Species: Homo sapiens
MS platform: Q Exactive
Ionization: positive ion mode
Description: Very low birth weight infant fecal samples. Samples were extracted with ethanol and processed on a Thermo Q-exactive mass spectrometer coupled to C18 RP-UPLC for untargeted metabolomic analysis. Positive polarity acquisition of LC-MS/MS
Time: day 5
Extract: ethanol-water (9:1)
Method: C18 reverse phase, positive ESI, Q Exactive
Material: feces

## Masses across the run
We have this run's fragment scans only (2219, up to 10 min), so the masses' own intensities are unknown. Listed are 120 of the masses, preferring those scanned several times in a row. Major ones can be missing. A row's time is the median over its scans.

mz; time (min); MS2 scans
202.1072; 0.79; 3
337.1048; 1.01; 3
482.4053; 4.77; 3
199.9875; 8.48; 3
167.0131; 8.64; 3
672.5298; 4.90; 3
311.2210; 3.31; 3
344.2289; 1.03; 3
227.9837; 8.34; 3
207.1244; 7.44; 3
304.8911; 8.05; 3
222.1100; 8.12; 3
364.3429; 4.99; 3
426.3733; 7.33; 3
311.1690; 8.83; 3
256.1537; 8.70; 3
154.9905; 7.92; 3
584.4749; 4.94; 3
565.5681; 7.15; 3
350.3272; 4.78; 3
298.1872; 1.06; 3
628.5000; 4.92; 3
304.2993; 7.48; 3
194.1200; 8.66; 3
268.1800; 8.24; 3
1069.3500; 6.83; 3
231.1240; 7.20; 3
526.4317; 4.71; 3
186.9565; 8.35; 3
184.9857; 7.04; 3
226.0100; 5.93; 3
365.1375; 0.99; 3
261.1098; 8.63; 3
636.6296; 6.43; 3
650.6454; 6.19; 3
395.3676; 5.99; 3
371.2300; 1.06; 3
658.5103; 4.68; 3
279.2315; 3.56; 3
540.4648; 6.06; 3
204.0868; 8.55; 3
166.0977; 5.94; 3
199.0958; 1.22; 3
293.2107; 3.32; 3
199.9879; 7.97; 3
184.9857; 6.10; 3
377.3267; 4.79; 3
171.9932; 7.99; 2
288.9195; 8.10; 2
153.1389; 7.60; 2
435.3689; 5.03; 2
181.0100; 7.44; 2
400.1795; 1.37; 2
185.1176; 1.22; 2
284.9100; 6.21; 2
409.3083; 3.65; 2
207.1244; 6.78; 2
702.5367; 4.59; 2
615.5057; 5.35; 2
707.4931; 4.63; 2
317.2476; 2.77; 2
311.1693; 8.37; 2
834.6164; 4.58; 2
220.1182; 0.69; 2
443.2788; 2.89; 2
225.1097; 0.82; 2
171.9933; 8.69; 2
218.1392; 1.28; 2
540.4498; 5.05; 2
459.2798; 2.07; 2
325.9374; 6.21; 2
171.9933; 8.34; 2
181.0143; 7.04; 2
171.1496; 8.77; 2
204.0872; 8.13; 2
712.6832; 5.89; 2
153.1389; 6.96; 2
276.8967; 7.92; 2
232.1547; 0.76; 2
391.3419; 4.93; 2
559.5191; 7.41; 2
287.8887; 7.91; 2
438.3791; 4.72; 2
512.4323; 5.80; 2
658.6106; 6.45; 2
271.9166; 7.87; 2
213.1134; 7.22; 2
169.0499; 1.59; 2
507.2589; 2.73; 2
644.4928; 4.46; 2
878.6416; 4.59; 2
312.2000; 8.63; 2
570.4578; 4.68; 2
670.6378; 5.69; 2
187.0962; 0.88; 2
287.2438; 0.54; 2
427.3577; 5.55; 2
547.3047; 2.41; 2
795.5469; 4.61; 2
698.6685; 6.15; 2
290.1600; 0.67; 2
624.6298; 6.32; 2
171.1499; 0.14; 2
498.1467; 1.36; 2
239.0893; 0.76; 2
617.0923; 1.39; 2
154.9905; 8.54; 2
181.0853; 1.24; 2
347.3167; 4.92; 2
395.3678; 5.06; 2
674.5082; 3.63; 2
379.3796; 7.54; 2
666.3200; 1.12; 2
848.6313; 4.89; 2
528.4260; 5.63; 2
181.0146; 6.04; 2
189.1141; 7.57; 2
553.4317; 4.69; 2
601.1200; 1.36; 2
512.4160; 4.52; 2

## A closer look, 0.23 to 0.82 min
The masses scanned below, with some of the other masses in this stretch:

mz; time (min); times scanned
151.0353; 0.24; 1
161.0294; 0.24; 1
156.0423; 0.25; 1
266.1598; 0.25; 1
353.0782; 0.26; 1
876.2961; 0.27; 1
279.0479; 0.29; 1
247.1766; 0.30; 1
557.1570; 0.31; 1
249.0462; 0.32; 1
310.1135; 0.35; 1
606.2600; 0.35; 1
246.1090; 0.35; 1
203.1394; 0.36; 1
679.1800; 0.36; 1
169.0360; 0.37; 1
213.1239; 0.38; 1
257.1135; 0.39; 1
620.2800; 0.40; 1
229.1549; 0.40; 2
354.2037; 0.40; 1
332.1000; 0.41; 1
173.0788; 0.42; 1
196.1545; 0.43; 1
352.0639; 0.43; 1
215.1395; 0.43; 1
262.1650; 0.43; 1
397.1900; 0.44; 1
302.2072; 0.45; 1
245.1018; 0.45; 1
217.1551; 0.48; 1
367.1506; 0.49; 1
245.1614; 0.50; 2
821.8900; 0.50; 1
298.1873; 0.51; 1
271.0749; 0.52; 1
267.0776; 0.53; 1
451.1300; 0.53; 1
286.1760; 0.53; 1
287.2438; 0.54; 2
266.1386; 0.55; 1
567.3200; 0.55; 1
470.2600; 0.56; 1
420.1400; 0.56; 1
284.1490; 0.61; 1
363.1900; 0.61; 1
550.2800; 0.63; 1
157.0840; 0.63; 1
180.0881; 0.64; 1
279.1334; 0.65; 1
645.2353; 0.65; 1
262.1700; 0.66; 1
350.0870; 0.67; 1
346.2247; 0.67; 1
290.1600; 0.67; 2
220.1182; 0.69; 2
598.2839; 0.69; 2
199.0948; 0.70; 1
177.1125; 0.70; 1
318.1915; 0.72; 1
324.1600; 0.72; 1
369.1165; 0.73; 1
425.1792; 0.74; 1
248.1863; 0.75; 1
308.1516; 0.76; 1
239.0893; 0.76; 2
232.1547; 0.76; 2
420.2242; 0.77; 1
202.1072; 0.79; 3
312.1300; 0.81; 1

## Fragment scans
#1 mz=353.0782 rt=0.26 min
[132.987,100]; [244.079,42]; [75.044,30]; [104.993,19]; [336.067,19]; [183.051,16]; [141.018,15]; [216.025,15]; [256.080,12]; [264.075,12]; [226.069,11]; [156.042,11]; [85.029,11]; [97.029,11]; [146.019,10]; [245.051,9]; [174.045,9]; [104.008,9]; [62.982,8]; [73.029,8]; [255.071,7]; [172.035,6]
Small ions: 85.029 C4H5O2+, 75.044 C3H7O2+, 73.029 C3H5O2+.

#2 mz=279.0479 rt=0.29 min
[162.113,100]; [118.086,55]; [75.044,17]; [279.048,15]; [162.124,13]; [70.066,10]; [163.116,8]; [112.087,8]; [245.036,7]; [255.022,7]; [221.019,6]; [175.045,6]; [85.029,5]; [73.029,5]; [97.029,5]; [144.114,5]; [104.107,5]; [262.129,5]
Small ions: 118.086 C5H12NO2+, 85.029 C4H5O2+, 75.044 C3H7O2+, 73.029 C3H5O2+, 70.066 C4H8N+.

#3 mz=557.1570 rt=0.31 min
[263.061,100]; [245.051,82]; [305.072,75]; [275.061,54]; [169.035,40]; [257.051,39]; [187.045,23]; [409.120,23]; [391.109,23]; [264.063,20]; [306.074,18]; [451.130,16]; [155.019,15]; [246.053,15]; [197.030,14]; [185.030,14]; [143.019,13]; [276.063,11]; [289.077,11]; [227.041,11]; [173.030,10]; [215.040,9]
Formula candidates: C28H30O10P+, score 0.11.

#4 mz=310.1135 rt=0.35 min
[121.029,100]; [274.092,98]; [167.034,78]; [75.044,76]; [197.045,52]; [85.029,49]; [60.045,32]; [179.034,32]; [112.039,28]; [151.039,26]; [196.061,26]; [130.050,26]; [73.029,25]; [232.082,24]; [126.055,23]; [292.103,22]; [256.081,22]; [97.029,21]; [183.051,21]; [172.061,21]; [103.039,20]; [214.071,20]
Tentatively N-acetylneuraminate, CC(=O)NC1C(O)CC(O)(C(=O)O)OC1C(O)C(O)CO (C11H19NO9, [M+H]+). Confidence 0.60.
Structure candidates for C11H19NO9 [M+H]+, most likely first:
N-acetylneuraminate, CC(=O)NC1C(O)CC(O)(C(=O)O)OC1C(O)C(O)CO (0.60)
Aceneuramic acid, CC(=O)NC(C(O)CC(=O)C(=O)O)C(O)C(O)C(O)CO (0.08)
CC(=O)NC(C(O)C(O)CO)C1OC(O)(C(=O)O)CC1O (0.04)
CC(=O)NC1C(O)CC2(OC1C(O)C(O)CO)OC2(O)O (0.03)
none of these (0.25)
Peak formulas, by exact mass:
60.045 C2H6NO+
73.029 C3H5O2+
75.044 C3H7O2+
85.029 C4H5O2+
97.029 C5H5O2+
103.039 C4H7O3+
112.039 C5H6NO2+
121.029 C7H5O2+
126.055 C6H8NO2+
130.050 C5H8NO3+
151.039 C8H7O3+
167.034 C8H7O4+
172.061 C7H10NO4+
179.034 C9H7O4+
183.051 C5H11O7+
196.061 C9H10NO4+
197.045 C9H9O5+
214.071 C9H12NO5+
232.082 C9H14NO6+ (loss of C2H6O3)
256.081 C11H14NO6+ (loss of 3 H2O)
274.092 C11H16NO7+ (loss of 2 H2O)
292.103 C11H18NO8+ (loss of H2O)

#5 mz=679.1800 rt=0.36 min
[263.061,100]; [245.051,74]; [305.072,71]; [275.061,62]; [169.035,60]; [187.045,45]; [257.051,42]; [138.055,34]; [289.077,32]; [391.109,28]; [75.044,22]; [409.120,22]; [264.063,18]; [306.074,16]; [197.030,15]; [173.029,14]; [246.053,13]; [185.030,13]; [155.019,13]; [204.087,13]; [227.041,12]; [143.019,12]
Ion formula probably C36H32NaO12+. Confidence 0.53.
Peak formulas, by exact mass:
75.044 C3H7O2+
169.035 C4H9O7+
185.030 C4H9O8+
187.045 C4H11O8+
197.030 C5H9O8+
227.041 C6H11O9+
245.051 C6H13O10+
257.051 C7H13O10+
263.061 C6H15O11+
275.061 C7H15O11+
289.077 C8H17O11+
305.072 C8H17O12+
391.109 C28H16NaO+
409.120 C28H18NaO2+

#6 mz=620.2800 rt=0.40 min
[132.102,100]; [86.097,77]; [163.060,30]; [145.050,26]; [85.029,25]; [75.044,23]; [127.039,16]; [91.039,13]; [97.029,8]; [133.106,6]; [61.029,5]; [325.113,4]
Small ions: 91.039 C3H7O3+, 86.097 C5H12N+, 85.029 C4H5O2+, 75.044 C3H7O2+.

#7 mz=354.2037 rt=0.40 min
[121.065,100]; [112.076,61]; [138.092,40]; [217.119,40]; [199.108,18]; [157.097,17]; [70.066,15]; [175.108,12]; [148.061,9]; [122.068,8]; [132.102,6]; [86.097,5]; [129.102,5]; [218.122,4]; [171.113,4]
Small ions: 86.097 C5H12N+, 70.066 C4H8N+.

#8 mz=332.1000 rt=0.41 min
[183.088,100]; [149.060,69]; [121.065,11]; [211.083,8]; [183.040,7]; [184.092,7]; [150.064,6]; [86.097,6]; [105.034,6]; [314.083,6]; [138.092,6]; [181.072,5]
Small ions: 86.097 C5H12N+.

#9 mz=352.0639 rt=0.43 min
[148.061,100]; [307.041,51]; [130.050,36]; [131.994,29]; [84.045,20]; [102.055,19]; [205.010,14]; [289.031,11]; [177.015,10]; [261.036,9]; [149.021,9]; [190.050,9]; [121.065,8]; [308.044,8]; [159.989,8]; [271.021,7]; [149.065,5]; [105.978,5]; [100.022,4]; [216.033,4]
C11H18N3O6S2+; most likely C11H17N3O6S2 as [M+H]+. No structure assigned. Confidence 0.80. Likely class: Carboxylic acids and derivatives.
Peak formulas, by exact mass:
84.045 C4H6NO+
100.022 C4H6NS+
102.055 C4H8NO2+
121.065 C8H9O+
130.050 C5H8NO3+
148.061 C5H10NO4+
149.021 C4H9N2S2+
190.050 C10H8NO3+
205.010 C6H9N2O2S2+
216.033 C8H10NO4S+
261.036 C9H13N2O3S2+ (loss of C2H5NO3)
271.021 C10H11N2O3S2+
289.031 C10H13N2O4S2+ (loss of CH5NO2)
307.041 C10H15N2O5S2+ (loss of CH3NO)

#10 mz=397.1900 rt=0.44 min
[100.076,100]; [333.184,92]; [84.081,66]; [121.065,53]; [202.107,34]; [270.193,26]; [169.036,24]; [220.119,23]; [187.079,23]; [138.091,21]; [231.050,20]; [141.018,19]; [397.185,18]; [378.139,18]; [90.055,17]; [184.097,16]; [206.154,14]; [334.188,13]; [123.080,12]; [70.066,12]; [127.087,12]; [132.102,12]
Small ions: 132.102 C6H14NO2+, 90.055 C3H8NO2+, 84.081 C5H10N+, 70.066 C4H8N+.

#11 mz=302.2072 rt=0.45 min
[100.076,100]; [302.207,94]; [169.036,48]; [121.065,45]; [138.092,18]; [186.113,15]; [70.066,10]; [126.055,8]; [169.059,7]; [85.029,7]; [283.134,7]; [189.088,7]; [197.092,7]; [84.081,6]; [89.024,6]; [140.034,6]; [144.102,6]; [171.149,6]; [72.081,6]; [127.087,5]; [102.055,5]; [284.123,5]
Ion formula probably C14H28N3O4+. Confidence 0.55.
Peak formulas, by exact mass:
70.066 C4H8N+
72.081 C4H10N+
84.081 C5H10N+
85.029 C4H5O2+
89.024 C3H5O3+
100.076 C5H10NO+
102.055 C4H8NO2+
121.065 C8H9O+
126.055 C6H8NO2+
127.087 C6H11N2O+
138.092 C8H12NO+
140.034 C6H6NO3+
144.102 C7H14NO2+
171.149 C9H19N2O+
186.113 C9H16NO3+
189.088 C7H13N2O4+
302.207 precursor

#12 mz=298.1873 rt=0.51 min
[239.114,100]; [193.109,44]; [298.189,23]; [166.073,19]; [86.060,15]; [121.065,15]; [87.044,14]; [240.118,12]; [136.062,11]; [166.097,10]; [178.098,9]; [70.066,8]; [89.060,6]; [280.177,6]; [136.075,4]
Ion formula probably C13H24N5O3+. Confidence 0.76.
Structure candidates for C13H24N5O3 [M]+, most likely first:
Diphthamide, C[N+](C)(C)C(CCc1nc(CC(N)C(=O)O)c[nH]1)C(N)=O (0.26)
none of these (0.74)
Peak formulas, by exact mass:
70.066 C4H8N+
86.060 C4H8NO+
87.044 C4H7O2+
121.065 C8H9O+
136.062 C5H6N5+
136.075 C8H10NO+
166.073 C6H8N5O+
166.097 C8H12N3O+
178.098 C9H12N3O+
193.109 C9H13N4O+
239.114 C10H15N4O3+ (loss of C3H9N)
280.177 C13H22N5O2+ (loss of H2O)
298.189 precursor

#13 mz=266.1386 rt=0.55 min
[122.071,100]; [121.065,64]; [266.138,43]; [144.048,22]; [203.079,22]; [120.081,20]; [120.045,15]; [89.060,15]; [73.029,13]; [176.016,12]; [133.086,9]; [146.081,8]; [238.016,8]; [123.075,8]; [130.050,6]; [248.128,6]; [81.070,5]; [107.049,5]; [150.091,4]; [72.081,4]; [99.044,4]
Ion formula probably C14H20NO4+.

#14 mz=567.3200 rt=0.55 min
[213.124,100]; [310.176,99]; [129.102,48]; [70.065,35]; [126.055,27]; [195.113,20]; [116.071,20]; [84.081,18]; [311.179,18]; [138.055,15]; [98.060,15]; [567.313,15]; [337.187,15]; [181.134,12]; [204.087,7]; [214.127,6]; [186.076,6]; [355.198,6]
Small ions: 116.071 C5H10NO2+, 84.081 C5H10N+, 70.065 C4H8N+.

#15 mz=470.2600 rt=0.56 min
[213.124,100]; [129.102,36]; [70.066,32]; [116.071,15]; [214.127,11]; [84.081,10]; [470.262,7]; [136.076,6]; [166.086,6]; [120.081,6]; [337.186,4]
Small ions: 120.081 C8H10N+, 116.071 C5H10NO2+, 84.081 C5H10N+, 70.066 C4H8N+.

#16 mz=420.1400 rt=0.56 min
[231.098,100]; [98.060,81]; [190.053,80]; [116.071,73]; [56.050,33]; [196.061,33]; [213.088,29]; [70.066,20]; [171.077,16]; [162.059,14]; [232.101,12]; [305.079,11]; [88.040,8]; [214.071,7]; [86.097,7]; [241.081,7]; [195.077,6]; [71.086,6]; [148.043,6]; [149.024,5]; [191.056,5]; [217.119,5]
Formula candidates: C19H22N3O8+, score 0.47. Small ions: 171.077 C7H11N2O3+, 116.071 C5H10NO2+, 88.040 C3H6NO2+, 86.097 C5H12N+, 71.086 C5H11+, 70.066 C4H8N+, 56.050 C3H6N+.

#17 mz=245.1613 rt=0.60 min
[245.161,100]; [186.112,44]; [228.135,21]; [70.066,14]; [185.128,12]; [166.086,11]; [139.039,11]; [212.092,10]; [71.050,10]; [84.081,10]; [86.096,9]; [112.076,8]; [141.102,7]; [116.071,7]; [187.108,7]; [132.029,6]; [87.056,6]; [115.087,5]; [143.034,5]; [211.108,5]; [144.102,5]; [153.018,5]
Ion formula probably C10H21N4O3+. Confidence 0.55.
Structure candidates for C10H20N4O3 [M+H]+, most likely first:
CCOC(=O)C(CCCN=C(N)N)NC(C)=O (0.15)
none of these (0.85)
Peak formulas, by exact mass:
70.066 C4H8N+
71.050 C4H7O+
84.081 C5H10N+
86.096 C5H12N+
87.056 C3H7N2O+
112.076 C6H10NO+
115.087 C5H11N2O+
116.071 C5H10NO2+
141.102 C7H13N2O+
144.102 C7H14NO2+
166.086 C9H12NO2+
185.128 C9H17N2O2+ (loss of CH4N2O)
187.108 C8H15N2O3+ (loss of C2H6N2)
228.135 C10H18N3O3+ (loss of NH3)
245.161 precursor

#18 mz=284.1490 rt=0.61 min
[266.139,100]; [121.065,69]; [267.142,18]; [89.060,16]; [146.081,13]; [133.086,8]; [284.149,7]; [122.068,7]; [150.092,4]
C14H22NO5+; most likely C14H21NO5 as [M+H]+. No structure assigned. Confidence 0.90.
Peak formulas, by exact mass:
89.060 C4H9O2+
121.065 C8H9O+
133.086 C6H13O3+
146.081 C6H12NO3+
150.092 C9H12NO+
266.139 C14H20NO4+ (loss of H2O)
284.149 precursor

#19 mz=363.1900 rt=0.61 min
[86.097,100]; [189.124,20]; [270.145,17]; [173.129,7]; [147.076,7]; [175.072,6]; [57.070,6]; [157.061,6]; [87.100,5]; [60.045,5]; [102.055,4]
C14H27N4O7+; most likely C14H26N4O7 as [M+H]+. No structure assigned. Confidence 1.00. Likely class: Polypeptides.
Structure candidates for C14H26N4O7 [M+H]+, most likely first:
CC(C)CC(NC(=O)C(CO)NC(=O)C(N)CO)C(=O)NCC(=O)O (in silico) (0.17)
none of these (0.83)
Peak formulas, by exact mass:
57.070 C4H9+
60.045 C2H6NO+
86.097 C5H12N+
102.055 C4H8NO2+
147.076 C5H11N2O3+
157.061 C6H9N2O3+
173.129 C8H17N2O2+
175.072 C6H11N2O4+
189.124 C8H17N2O3+
270.145 C12H20N3O4+ (loss of C2H7NO3)

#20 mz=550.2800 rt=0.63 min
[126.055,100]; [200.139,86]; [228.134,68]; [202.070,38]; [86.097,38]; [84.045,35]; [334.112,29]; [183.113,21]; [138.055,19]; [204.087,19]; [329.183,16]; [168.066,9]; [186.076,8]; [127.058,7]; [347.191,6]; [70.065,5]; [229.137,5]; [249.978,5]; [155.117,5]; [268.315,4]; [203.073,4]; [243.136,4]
Small ions: 86.097 C5H12N+, 84.045 C4H6NO+.

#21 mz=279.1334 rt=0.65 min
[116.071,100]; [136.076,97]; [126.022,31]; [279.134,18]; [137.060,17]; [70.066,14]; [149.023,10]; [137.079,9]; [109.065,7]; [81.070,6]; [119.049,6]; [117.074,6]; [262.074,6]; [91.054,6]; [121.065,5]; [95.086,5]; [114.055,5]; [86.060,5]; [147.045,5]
Level 3: C14H18N2O4 | [M+H]+ | tyrosyl-proline or isomer | NC(Cc1ccc(O)cc1)C(=O)N1CCCC1C(=O)O.
Peak formulas, by exact mass:
70.066 C4H8N+
91.054 C7H7+
114.055 C5H8NO2+
116.071 C5H10NO2+
119.049 C8H7O+
121.065 C8H9O+
136.076 C8H10NO+
147.045 C9H7O2+
149.023 C8H5O3+
279.134 precursor

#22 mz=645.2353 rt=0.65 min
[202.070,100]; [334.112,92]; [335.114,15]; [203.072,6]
Ion formula probably C24H34N10NaO10+. This ion alone may not settle the call. Confidence 0.69.

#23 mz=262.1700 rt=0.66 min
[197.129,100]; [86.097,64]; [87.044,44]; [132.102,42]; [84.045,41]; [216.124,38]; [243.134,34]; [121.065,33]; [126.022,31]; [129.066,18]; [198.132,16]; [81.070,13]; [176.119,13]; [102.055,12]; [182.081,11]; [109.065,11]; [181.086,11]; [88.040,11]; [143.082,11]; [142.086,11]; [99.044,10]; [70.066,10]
Small ions: 86.097 C5H12N+, 84.045 C4H6NO+, 81.070 C6H9+, 70.066 C4H8N+.

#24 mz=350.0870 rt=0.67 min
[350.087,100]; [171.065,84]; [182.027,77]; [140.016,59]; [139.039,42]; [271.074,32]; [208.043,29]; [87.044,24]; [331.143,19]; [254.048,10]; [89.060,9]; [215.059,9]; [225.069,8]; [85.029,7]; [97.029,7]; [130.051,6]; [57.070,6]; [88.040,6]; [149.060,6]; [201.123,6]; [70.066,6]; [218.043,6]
Small ions: 130.051 C5H8NO3+, 97.029 C5H5O2+, 89.060 C4H9O2+, 88.040 C3H6NO2+, 87.044 C4H7O2+, 85.029 C4H5O2+, 70.066 C4H8N+, 57.070 C4H9+.

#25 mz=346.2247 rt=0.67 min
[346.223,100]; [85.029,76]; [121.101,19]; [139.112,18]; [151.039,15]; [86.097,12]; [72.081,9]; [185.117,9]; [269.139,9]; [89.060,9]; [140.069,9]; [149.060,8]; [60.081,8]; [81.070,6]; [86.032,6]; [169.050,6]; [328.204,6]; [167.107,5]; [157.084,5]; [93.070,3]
Lipid: CAR 10:1;O2 (C17H31NO6, [M+H]+).
Peak formulas, by exact mass:
60.081 C3H10N+
72.081 C4H10N+
81.070 C6H9+
85.029 C4H5O2+
86.097 C5H12N+
89.060 C4H9O2+
93.070 C7H9+
121.101 C9H13+
139.112 C9H15O+
149.060 C9H9O2+
151.039 C8H7O3+
167.107 C10H15O2+
169.050 C8H9O4+
185.117 C10H17O3+
269.139 C14H21O5+
346.223 precursor

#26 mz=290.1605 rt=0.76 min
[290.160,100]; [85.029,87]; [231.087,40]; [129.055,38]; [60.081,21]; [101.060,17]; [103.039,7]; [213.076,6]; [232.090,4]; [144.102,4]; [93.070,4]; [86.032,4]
Fragments are those of a acylcarnitine. Mass fits CAR 6:1;O2, C13H23NO6, as [M+H]+.
Peak formulas, by exact mass:
60.081 C3H10N+
85.029 C4H5O2+
93.070 C7H9+
101.060 C5H9O2+
103.039 C4H7O3+
129.055 C6H9O3+
144.102 C7H14NO2+
213.076 C10H13O5+
231.087 C10H15O6+ (loss of C3H9N)
290.160 precursor

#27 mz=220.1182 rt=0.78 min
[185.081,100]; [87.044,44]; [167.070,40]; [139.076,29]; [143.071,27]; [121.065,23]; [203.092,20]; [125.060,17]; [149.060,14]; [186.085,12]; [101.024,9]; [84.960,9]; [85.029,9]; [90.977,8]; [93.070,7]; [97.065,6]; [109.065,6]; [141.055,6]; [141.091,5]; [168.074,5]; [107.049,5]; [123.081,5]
Ion formula C9H18NO5+; adduct and structure open. Confidence 1.00.
Peak formulas, by exact mass:
85.029 C4H5O2+
87.044 C4H7O2+
93.070 C7H9+
97.065 C6H9O+
101.024 C4H5O3+
107.049 C7H7O+
109.065 C7H9O+
121.065 C8H9O+
123.081 C8H11O+
125.060 C7H9O2+
139.076 C8H11O2+
141.055 C7H9O3+
141.091 C8H13O2+ (loss of CH5NO3)
143.071 C7H11O3+ (loss of C2H7NO2)
149.060 C9H9O2+
167.070 C9H11O3+ (loss of 2 H2O + NH3)
185.081 C9H13O4+ (loss of H2O + NH3)
203.092 C9H15O5+ (loss of NH3)

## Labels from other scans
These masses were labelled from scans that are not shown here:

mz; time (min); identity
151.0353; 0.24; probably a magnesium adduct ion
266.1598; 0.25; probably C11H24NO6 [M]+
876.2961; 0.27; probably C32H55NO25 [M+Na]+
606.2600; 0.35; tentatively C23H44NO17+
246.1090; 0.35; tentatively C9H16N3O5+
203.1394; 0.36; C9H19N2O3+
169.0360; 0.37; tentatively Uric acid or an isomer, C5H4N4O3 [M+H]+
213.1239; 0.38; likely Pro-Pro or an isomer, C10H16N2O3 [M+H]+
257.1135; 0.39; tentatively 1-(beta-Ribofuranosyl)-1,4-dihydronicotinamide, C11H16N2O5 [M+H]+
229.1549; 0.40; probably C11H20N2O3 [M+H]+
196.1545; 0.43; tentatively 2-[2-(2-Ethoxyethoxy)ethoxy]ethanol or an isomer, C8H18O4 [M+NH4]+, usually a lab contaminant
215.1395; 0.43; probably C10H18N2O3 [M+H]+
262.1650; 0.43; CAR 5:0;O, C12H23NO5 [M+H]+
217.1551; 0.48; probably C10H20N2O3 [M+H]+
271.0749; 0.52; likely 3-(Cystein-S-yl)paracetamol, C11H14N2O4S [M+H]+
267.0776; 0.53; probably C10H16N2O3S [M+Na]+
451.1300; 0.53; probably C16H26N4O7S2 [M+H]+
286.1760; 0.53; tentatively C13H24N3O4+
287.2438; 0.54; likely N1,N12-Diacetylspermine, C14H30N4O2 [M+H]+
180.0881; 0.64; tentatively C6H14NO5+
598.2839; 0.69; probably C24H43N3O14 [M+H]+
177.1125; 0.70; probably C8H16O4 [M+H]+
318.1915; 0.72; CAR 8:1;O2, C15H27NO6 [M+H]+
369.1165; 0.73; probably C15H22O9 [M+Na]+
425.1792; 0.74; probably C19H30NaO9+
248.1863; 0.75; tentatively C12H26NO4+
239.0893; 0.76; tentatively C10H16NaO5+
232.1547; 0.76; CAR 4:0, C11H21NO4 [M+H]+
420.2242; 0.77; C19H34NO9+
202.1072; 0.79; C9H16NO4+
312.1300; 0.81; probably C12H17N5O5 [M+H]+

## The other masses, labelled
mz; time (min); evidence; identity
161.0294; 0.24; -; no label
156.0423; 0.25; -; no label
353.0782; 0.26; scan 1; no label
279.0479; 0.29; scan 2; no label
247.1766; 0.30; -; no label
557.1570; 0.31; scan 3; no label
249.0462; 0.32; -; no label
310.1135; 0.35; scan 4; tentatively N-acetylneuraminate, C11H19NO9 [M+H]+
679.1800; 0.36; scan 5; tentatively C36H32NaO12+
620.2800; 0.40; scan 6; no label
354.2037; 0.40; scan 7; no label
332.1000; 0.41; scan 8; no label
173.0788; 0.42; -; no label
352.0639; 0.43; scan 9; probably C11H17N3O6S2 [M+H]+
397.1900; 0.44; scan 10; no label
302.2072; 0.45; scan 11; tentatively C14H28N3O4+
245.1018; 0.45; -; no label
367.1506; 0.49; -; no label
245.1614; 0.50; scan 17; tentatively C10H21N4O3+
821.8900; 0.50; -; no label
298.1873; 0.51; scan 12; tentatively C13H24N5O3+
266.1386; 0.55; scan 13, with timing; probably [M+H-H2O]+ of the molecule that gives 284.1490 (C14H21NO5)
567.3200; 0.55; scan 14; no label
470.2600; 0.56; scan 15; no label
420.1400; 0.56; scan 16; no label
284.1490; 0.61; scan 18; probably C14H21NO5 [M+H]+
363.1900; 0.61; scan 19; probably C14H26N4O7 [M+H]+
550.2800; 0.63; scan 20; no label
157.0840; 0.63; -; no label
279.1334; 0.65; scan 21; tentatively tyrosyl-proline or an isomer, C14H18N2O4 [M+H]+
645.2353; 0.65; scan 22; tentatively C24H34N10NaO10+
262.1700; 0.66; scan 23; no label
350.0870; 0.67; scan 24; no label
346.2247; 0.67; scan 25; CAR 10:1;O2, C17H31NO6 [M+H]+
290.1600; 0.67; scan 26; CAR 6:1;O2, C13H23NO6 [M+H]+
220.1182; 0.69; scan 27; C9H18NO5+
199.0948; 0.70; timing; probably [M+Na]+ of the molecule that gives 177.1125 (C8H16O4)
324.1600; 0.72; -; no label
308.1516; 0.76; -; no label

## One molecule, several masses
- At 0.61 min, 2 masses probably come from one molecule, C14H21NO5: 284.1490 [M+H]+ and 266.1386 [M+H-H2O]+.
- At 0.70 min, 2 masses probably come from one molecule, C8H16O4: 177.1125 [M+H]+ and 199.0948 [M+Na]+.